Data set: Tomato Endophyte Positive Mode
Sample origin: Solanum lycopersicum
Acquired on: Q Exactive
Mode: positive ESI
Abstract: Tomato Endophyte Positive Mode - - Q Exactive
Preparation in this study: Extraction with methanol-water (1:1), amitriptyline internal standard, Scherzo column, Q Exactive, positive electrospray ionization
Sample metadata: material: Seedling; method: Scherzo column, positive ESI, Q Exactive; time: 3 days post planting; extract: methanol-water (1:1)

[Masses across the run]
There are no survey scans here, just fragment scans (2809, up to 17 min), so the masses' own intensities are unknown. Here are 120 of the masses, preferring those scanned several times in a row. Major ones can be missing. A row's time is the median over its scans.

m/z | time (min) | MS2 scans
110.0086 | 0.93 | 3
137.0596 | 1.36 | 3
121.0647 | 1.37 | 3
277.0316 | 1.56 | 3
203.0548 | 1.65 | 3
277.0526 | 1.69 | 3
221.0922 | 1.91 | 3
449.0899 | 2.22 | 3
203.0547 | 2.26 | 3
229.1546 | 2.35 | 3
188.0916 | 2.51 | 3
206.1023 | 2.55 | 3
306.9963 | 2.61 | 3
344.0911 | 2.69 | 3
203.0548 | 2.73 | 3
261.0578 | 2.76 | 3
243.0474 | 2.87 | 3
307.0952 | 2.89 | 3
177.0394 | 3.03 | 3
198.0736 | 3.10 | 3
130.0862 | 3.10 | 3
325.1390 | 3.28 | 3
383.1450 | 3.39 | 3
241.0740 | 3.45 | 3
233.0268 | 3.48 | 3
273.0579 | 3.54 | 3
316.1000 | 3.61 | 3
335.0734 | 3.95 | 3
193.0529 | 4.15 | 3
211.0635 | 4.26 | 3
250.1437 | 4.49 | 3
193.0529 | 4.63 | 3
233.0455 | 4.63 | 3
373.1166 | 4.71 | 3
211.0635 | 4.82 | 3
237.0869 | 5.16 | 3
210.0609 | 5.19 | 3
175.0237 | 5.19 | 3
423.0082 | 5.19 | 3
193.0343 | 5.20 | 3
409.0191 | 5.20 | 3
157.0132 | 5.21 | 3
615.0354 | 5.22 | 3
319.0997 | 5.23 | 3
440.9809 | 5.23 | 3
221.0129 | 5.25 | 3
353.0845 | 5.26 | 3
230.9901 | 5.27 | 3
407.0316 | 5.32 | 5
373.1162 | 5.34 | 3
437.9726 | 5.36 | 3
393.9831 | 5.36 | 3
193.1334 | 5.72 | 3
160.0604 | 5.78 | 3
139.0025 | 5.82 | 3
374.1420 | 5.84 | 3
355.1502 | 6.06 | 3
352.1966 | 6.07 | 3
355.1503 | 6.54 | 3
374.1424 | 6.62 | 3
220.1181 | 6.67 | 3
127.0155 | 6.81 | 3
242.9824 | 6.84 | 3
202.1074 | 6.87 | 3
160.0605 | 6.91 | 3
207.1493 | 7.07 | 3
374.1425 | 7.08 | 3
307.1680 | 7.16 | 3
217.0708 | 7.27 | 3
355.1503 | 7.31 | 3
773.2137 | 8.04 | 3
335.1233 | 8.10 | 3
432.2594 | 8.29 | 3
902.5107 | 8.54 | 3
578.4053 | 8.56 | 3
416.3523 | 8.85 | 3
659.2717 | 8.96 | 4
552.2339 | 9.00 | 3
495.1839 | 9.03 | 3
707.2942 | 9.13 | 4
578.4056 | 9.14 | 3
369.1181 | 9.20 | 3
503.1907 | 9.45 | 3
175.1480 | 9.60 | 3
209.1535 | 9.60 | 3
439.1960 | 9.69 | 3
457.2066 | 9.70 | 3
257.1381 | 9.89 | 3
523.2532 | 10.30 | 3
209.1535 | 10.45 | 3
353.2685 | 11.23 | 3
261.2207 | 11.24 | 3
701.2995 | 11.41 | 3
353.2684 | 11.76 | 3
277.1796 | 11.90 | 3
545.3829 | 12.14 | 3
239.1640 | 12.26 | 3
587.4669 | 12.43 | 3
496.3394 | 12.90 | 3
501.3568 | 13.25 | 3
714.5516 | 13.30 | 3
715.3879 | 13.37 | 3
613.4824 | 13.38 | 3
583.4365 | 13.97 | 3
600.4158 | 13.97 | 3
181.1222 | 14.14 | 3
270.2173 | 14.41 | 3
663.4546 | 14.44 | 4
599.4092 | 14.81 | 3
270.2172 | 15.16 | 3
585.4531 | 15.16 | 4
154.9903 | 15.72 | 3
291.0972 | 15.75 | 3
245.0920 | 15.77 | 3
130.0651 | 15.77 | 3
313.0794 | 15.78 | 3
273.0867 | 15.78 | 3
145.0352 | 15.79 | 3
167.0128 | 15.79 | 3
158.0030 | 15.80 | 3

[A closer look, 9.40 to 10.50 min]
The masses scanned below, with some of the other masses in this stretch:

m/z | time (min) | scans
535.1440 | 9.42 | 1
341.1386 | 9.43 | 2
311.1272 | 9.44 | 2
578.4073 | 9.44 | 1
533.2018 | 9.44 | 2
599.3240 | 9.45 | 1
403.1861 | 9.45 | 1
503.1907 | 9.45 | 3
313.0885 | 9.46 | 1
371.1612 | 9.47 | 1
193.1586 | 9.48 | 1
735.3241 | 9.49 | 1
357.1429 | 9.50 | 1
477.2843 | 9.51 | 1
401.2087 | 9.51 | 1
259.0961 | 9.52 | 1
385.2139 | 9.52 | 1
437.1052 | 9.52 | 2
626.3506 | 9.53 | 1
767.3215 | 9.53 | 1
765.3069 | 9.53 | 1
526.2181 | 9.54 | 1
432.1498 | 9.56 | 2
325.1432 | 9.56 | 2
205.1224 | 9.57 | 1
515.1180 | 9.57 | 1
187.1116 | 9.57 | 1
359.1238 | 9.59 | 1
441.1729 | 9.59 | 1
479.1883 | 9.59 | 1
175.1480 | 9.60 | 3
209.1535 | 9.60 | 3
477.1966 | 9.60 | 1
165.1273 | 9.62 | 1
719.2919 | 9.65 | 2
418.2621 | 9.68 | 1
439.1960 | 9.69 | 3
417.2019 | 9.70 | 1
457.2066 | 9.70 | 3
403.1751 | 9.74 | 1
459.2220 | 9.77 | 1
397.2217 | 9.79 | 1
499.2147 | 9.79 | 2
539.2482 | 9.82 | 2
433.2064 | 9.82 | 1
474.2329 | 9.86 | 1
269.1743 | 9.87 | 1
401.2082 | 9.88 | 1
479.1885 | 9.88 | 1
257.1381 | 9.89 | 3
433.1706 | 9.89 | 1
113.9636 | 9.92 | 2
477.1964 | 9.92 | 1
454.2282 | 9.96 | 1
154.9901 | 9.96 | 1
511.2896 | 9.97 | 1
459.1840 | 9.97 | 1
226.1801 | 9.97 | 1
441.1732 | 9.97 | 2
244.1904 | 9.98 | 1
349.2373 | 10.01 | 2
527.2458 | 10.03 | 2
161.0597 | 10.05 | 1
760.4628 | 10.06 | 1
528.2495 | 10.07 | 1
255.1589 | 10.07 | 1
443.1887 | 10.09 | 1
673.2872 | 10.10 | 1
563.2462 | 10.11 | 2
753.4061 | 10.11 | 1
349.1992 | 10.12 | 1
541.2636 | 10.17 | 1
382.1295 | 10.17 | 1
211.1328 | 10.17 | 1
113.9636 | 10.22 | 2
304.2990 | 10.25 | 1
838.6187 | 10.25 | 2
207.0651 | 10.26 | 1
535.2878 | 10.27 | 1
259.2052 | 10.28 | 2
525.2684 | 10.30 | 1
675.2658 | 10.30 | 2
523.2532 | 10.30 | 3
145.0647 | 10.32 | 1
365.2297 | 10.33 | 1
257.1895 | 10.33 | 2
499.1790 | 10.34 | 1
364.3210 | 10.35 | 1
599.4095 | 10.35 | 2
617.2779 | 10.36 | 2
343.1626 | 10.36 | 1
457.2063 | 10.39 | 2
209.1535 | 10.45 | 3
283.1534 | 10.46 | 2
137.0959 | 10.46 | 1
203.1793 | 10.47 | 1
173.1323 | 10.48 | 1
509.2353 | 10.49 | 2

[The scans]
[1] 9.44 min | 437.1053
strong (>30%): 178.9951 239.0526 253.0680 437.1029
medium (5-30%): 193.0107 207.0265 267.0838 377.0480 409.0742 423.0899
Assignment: Ion C18H22NaO11+, likely [M+Na]+ of C18H22O11; structure open.

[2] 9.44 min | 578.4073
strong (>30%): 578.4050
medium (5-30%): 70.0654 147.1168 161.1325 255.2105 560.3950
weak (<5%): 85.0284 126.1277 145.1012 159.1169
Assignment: Ion C33H56NO7+, likely [M+H]+ of C33H55NO7; structure open. Class: Steroids and steroid derivatives.
Candidates for C33H55NO7 [M+H]+, with the chance of each: CC1CCC2(NC1)OC1CC3C4CCC5CC(OC6OC(CO)C(O)C(O)C6O)CCC5(C)C4CCC3(C)C1C2C 46%; something else 54%

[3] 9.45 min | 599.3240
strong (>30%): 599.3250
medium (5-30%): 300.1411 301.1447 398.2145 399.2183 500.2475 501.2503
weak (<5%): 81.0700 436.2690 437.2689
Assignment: Fragments with one fitting formula: 81.0700 C6H9+.

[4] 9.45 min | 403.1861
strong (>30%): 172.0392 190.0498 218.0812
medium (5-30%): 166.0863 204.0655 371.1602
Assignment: Ion C21H27N2O6+, likely [M+H]+ of C21H26N2O6; structure open.

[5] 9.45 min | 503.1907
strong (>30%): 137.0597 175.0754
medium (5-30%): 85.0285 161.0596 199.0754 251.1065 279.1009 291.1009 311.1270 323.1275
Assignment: The ion is C26H31O10+.

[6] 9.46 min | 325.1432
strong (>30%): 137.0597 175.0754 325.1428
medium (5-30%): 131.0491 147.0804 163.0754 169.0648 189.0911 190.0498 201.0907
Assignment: The ion is C20H21O4+.
Candidates for C20H22O5 [M+H-H2O]+, with the chance of each: COc1cc(C=CCOCC=Cc2ccc(O)c(OC)c2)ccc1O 5%; COc1cc(C2CCc3cc(C=CCO)cc(OC)c3O2)ccc1O 5%; something else 90%

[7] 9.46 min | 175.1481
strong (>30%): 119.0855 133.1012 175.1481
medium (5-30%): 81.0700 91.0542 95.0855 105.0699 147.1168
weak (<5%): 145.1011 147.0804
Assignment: The ion is C13H19+.
Candidates for C13H20O [M+H-H2O]+, with the chance of each: 2,5,5-trimethyl-1,3,6,7-tetrahydronaphthalen-2-ol, CC1(O)CC=C2C(=CCCC2(C)C)C1 12%; CC1=CC2=CC(O)CC(C)(C)C2CC1 (in silico) 3%; something else 85%

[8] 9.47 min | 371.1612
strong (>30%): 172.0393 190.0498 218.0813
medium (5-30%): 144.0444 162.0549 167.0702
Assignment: Formula candidates: C20H23N2O5+, score 0.13.

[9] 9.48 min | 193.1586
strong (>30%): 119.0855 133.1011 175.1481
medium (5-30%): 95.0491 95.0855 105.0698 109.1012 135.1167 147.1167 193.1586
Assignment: The ion is C13H21O+.
Candidates for C13H20O [M+H]+, with the chance of each: Ionone, CC(=O)C=CC1C(C)=CCCC1(C)C 11%; something else 89%

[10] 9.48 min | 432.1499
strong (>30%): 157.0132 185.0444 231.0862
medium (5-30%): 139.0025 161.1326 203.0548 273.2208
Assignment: Appears at about the same time as scan 1, and together they fit one molecule, C18H22O11, as [M+Na]+ there and [M+NH4]+ here. So this ion is probably C18H26NO11+.

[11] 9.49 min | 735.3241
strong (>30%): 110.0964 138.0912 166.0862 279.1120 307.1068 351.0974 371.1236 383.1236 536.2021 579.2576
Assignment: Fragments with one fitting formula: 138.0912 C8H12NO+, 110.0964 C7H12N+.

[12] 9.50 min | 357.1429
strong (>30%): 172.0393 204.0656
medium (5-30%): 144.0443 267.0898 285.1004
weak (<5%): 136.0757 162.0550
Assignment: Ion C19H21N2O5+, likely [M+H]+ of C19H20N2O5; structure open.

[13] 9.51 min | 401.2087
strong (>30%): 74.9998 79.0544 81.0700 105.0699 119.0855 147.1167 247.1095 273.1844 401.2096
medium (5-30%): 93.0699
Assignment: Formula candidates: C20H34O6P+, score 0.36. Fragments with one fitting formula: 147.1167 C11H15+, 119.0855 C9H11+, 105.0699 C8H9+, 81.0700 C6H9+, 79.0544 C6H7+.

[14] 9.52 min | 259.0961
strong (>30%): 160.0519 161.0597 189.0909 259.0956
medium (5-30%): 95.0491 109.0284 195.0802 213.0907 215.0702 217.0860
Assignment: The ion is C15H15O4+.

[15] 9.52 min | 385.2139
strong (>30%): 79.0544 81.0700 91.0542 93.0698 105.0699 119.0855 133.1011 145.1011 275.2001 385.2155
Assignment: Best ion formula, uncertain: C22H34KO3+. This ion alone may not settle the call.

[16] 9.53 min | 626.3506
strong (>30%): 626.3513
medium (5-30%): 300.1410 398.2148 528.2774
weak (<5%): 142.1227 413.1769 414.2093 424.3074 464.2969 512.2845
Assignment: Best ion formula, uncertain: C30H53NNaO11+.

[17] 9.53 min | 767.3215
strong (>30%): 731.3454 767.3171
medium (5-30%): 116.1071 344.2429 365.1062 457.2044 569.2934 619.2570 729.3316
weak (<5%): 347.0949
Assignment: Mass differences fit HCl to 731.3454. Fragments with one fitting formula: 116.1071 C6H14NO+.

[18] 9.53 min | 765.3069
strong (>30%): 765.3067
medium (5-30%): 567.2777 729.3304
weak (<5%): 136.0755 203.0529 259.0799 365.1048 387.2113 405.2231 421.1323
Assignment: Mass differences fit HCl to 729.3304. Fragments with one fitting formula: 136.0755 C8H10NO+. Commonly read as 136.0755 (tyrosine immonium), though other structures fit.

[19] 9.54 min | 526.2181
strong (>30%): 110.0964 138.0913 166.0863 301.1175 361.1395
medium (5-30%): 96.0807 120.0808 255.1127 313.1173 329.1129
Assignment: Ion C27H32N3O8+, likely [M+H]+ of C27H31N3O8; structure open.

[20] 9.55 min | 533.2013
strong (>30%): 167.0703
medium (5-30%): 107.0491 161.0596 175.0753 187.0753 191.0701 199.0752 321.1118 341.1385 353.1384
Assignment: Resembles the [M+H-H2O]+ spectrum of Dehydrodiconiferyl alcohol 4-O-beta-D-glucopyranoside (COc1cc(C2Oc3c(OC)cc(C=CCO)cc3C2CO)ccc1OC1OC(CO)C(O)C(O)C1O, m/z 503.1912); the precursor differs by +CH2O. (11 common, 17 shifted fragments) Ion formula C27H33O11+. Treat the relationship as a lead only.

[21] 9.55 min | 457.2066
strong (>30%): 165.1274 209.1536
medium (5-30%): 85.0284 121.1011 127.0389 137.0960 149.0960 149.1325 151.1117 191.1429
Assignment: The ion is C22H33O10+. Class: Fatty Acyls.

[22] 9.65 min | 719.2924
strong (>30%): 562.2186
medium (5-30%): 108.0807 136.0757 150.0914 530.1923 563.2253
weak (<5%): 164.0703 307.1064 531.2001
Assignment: Fragments with one fitting formula: 150.0914 C9H12NO+, 136.0757 C8H10NO+, 108.0807 C7H10N+. Commonly read as 136.0757 (tyrosine immonium), though other structures fit.

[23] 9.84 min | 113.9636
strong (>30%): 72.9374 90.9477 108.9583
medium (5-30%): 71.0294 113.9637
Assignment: Likely iron adduct ion: FeC2H4NO+.

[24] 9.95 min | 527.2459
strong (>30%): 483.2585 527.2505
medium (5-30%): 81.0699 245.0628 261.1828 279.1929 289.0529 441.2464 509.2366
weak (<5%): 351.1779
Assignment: Formula candidates: C24H40NaO11+, score 0.86. Top candidate: [M+Na]+ of C24H40O11. Mass differences fit H2O to 509.2366, C3H2O3 to 441.2464. Fragments with one fitting formula: 81.0699 C6H9+.

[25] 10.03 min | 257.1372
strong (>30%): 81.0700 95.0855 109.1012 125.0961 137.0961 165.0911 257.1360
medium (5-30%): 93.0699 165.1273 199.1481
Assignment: Formula candidates: C13H21O5+, score 0.84. Mass differences fit C5H8O4 to 125.0961, C6H10O5 to 95.0855. Fragments with one fitting formula: 137.0961 C9H13O+, 125.0961 C8H13O+, 109.1012 C8H13+, 95.0855 C7H11+, 81.0700 C6H9+.

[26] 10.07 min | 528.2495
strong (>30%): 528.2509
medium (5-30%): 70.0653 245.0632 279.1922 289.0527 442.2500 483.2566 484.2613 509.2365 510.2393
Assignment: Mass differences fit H2O to 510.2393, CO2 to 484.2613, C3H2O3 to 442.2500. Fragments with one fitting formula: 70.0653 C4H8N+. Commonly read as 70.0653 (proline immonium), though other structures fit.

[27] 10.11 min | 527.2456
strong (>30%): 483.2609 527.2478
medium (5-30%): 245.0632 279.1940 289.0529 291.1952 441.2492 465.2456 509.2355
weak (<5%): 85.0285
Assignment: Ion C24H40NaO11+, likely [M+Na]+ of C24H40O11; structure open.

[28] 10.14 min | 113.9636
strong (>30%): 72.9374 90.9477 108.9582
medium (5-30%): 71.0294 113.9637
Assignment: Likely iron adduct ion: FeC2H4NO+.

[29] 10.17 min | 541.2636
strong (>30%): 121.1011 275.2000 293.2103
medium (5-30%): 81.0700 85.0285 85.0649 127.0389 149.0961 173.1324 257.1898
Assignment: Ion C27H41O11+, likely [M+H]+ of C27H40O11; structure open.

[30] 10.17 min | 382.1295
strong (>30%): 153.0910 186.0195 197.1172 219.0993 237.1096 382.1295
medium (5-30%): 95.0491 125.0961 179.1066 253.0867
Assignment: Formula candidates: C16H25NNaO6S+, score 0.11. Mass differences fit C5H7NO3 to 253.0867. Fragments with one fitting formula: 125.0961 C8H13O+, 95.0491 C6H7O+.

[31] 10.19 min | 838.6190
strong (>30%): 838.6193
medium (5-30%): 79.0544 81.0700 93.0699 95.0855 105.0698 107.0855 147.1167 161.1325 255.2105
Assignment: Fragments with one fitting formula: 161.1325 C12H17+, 147.1167 C11H15+, 105.0698 C8H9+, 93.0699 C7H9+, 81.0700 C6H9+.

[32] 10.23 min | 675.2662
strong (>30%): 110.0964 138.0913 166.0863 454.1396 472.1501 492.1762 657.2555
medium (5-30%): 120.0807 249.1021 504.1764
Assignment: Ion C35H39N4O10+, likely [M+H]+ of C35H38N4O10; structure open. Class: Tetrapyrroles and derivatives.

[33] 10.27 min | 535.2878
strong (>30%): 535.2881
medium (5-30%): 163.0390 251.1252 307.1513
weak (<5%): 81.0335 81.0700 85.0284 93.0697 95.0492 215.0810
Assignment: Ion C27H44NaO9+, likely [M+Na]+ of C27H44O9; structure open.

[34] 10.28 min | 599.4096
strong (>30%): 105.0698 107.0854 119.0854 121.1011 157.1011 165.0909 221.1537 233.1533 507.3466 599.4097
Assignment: Best ion formula, uncertain: C40H55O4+.

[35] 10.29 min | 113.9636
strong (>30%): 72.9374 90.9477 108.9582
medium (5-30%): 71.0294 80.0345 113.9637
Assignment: Likely iron adduct ion: FeC2H4NO+.

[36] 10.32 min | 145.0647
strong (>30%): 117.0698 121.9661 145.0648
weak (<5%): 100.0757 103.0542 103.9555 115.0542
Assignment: The ion is C10H9O+.

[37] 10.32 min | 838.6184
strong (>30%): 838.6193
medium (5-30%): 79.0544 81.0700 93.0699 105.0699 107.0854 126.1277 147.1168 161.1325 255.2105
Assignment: Fragments with one fitting formula: 161.1325 C12H17+, 147.1168 C11H15+, 105.0699 C8H9+, 93.0699 C7H9+, 81.0700 C6H9+.

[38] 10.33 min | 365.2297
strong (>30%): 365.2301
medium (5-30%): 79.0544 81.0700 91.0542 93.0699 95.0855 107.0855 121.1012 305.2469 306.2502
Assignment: Ion C19H34NaO5+, likely [M+Na]+ of C19H34O5; structure open. This ion alone may not settle the call.

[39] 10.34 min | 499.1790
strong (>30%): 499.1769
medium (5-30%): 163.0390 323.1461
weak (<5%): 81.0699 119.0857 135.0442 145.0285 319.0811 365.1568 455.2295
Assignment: Mass differences fit C6H8O6 to 323.1461. Fragments with one fitting formula: 119.0857 C9H11+, 81.0699 C6H9+.

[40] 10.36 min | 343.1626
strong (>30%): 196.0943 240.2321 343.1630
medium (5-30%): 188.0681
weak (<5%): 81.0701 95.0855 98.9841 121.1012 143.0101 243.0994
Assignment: Ion C17H24N2NaO4+, likely [M+Na]+ of C17H24N2O4; structure open. Class: Carboxylic acids and derivatives.
Candidates for C17H24N2O4 [M+Na]+, with the chance of each: CC(=O)NC(CC(C)C)C(=O)NC(Cc1ccccc1)C(=O)O 10%; something else 90%

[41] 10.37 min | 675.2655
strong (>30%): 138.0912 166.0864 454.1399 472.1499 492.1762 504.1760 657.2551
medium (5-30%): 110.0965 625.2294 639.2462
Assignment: Ion C35H39N4O10+, likely [M+H]+ of C35H38N4O10; structure open. Class: Tetrapyrroles and derivatives.

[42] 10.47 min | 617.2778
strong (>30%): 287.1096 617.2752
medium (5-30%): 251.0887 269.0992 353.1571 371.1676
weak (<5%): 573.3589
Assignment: [M+Na]+ of C27H46O14; a weak lead is CC(C)CC(=O)OC1C(CO)OC(OC2(CO)OC(CO)C(O)C2O)C(OC(=O)CC(C)C)C1OC(=O)CC(C)C or something close to it. Class: Saccharolipids.

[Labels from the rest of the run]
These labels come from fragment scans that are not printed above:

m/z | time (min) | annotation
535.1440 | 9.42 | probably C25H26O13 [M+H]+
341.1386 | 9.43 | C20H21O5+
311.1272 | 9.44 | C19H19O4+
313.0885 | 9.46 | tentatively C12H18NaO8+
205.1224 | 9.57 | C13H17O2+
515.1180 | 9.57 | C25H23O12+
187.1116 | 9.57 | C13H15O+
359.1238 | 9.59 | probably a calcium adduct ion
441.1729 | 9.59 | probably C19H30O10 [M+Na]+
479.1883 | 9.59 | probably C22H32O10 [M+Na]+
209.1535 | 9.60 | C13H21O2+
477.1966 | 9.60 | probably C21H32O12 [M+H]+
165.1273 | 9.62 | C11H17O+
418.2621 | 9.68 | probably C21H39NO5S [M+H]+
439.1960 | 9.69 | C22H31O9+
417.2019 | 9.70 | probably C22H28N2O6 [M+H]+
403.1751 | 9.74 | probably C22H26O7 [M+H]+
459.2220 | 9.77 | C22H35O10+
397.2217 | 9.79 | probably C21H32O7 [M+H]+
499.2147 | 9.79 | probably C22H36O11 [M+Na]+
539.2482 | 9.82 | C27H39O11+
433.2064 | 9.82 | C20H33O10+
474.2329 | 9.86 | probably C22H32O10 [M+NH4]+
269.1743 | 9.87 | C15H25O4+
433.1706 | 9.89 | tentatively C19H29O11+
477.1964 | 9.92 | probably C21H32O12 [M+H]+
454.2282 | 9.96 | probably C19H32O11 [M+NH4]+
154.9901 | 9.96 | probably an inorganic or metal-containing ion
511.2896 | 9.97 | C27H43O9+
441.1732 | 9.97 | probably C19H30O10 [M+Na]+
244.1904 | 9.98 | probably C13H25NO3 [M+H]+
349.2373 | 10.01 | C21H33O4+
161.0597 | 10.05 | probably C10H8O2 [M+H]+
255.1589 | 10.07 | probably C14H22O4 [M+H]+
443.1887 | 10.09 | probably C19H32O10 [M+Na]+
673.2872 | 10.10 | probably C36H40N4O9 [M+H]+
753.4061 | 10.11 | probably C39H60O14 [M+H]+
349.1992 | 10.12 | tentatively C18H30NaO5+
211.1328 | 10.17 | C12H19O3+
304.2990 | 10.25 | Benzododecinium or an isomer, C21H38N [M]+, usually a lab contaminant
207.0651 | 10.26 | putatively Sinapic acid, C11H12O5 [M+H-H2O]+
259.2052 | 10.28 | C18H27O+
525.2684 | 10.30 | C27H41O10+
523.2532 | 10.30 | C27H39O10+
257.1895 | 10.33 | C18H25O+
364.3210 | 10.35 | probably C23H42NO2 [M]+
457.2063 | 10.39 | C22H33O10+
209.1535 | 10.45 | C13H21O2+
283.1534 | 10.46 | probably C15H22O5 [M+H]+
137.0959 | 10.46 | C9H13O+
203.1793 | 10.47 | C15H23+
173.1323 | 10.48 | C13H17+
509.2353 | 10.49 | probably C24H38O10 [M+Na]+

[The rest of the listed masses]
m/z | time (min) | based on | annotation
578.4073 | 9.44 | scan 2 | probably C33H55NO7 [M+H]+
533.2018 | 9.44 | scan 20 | C27H33O11+
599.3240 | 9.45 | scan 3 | no label
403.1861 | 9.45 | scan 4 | probably C21H26N2O6 [M+H]+
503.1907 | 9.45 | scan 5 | C26H31O10+
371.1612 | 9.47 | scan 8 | no label
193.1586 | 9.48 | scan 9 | C13H21O+
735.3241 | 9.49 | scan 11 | no label
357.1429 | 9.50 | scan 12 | probably C19H20N2O5 [M+H]+
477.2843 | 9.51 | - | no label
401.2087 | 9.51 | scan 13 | no label
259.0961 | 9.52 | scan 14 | C15H15O4+
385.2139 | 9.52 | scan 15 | tentatively C22H34KO3+
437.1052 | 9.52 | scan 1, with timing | probably [M+Na]+ of the molecule that gives 432.1498 (C18H22O11)
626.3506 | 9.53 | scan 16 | tentatively C30H53NNaO11+
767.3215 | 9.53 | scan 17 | no label
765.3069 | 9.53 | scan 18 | no label
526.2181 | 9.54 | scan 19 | probably C27H31N3O8 [M+H]+
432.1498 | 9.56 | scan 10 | probably C18H22O11 [M+NH4]+
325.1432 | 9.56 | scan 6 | C20H21O4+
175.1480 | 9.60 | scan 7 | C13H19+
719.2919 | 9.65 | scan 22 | no label
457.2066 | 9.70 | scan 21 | C22H33O10+
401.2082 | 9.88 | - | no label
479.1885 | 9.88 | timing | probably [M+Na]+ of the molecule that gives 474.2329 (C22H32O10)
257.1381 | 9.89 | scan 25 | no label
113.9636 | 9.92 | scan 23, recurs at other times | probably an iron adduct ion (perhaps background, or a peak's tail)
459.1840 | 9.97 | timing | probably [M+Na]+ of the molecule that gives 454.2282 (C19H32O11)
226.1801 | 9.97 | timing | probably [M+H-H2O]+ of the molecule that gives 244.1904 (C13H25NO3)
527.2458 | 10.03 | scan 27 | probably C24H40O11 [M+Na]+
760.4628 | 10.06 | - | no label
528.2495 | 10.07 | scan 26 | no label
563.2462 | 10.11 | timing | probably [M+Na]+ of the molecule that gives 541.2636 (C27H40O11)
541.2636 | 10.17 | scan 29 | probably C27H40O11 [M+H]+
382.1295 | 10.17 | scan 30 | no label
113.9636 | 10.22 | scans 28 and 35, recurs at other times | probably an iron adduct ion (perhaps background, or a peak's tail)
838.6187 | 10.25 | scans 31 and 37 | no label
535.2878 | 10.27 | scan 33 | probably C27H44O9 [M+Na]+
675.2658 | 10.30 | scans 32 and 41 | probably C35H38N4O10 [M+H]+
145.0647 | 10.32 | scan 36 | probably C10H9O+
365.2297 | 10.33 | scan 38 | probably C19H34O5 [M+Na]+
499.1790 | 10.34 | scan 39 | no label
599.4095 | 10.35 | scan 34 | tentatively C40H55O4+
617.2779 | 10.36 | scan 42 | tentatively CC(C)CC(=O)OC1C(CO)OC(OC2(CO)OC(CO)C(O)C2O)C(OC(=O)CC(C)C)C1OC(=O)CC(C)C or an isomer, C27H46O14 [M+Na]+
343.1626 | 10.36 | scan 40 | probably C17H24N2O4 [M+Na]+

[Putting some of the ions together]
- At 9.56 min, 2 masses probably come from one molecule, C18H22O11: 432.1498 [M+NH4]+ and 437.1052 [M+Na]+.
- At 9.86 min, 2 masses probably come from one molecule, C22H32O10: 474.2329 [M+NH4]+ and 479.1885 [M+Na]+.
- At 9.96 min, 2 masses probably come from one molecule, C19H32O11: 454.2282 [M+NH4]+ and 459.1840 [M+Na]+.
- At 9.98 min, 2 masses probably come from one molecule, C13H25NO3: 244.1904 [M+H]+ and 226.1801 [M+H-H2O]+.
- At 10.17 min, 2 masses probably come from one molecule, C27H40O11: 541.2636 [M+H]+ and 563.2462 [M+Na]+.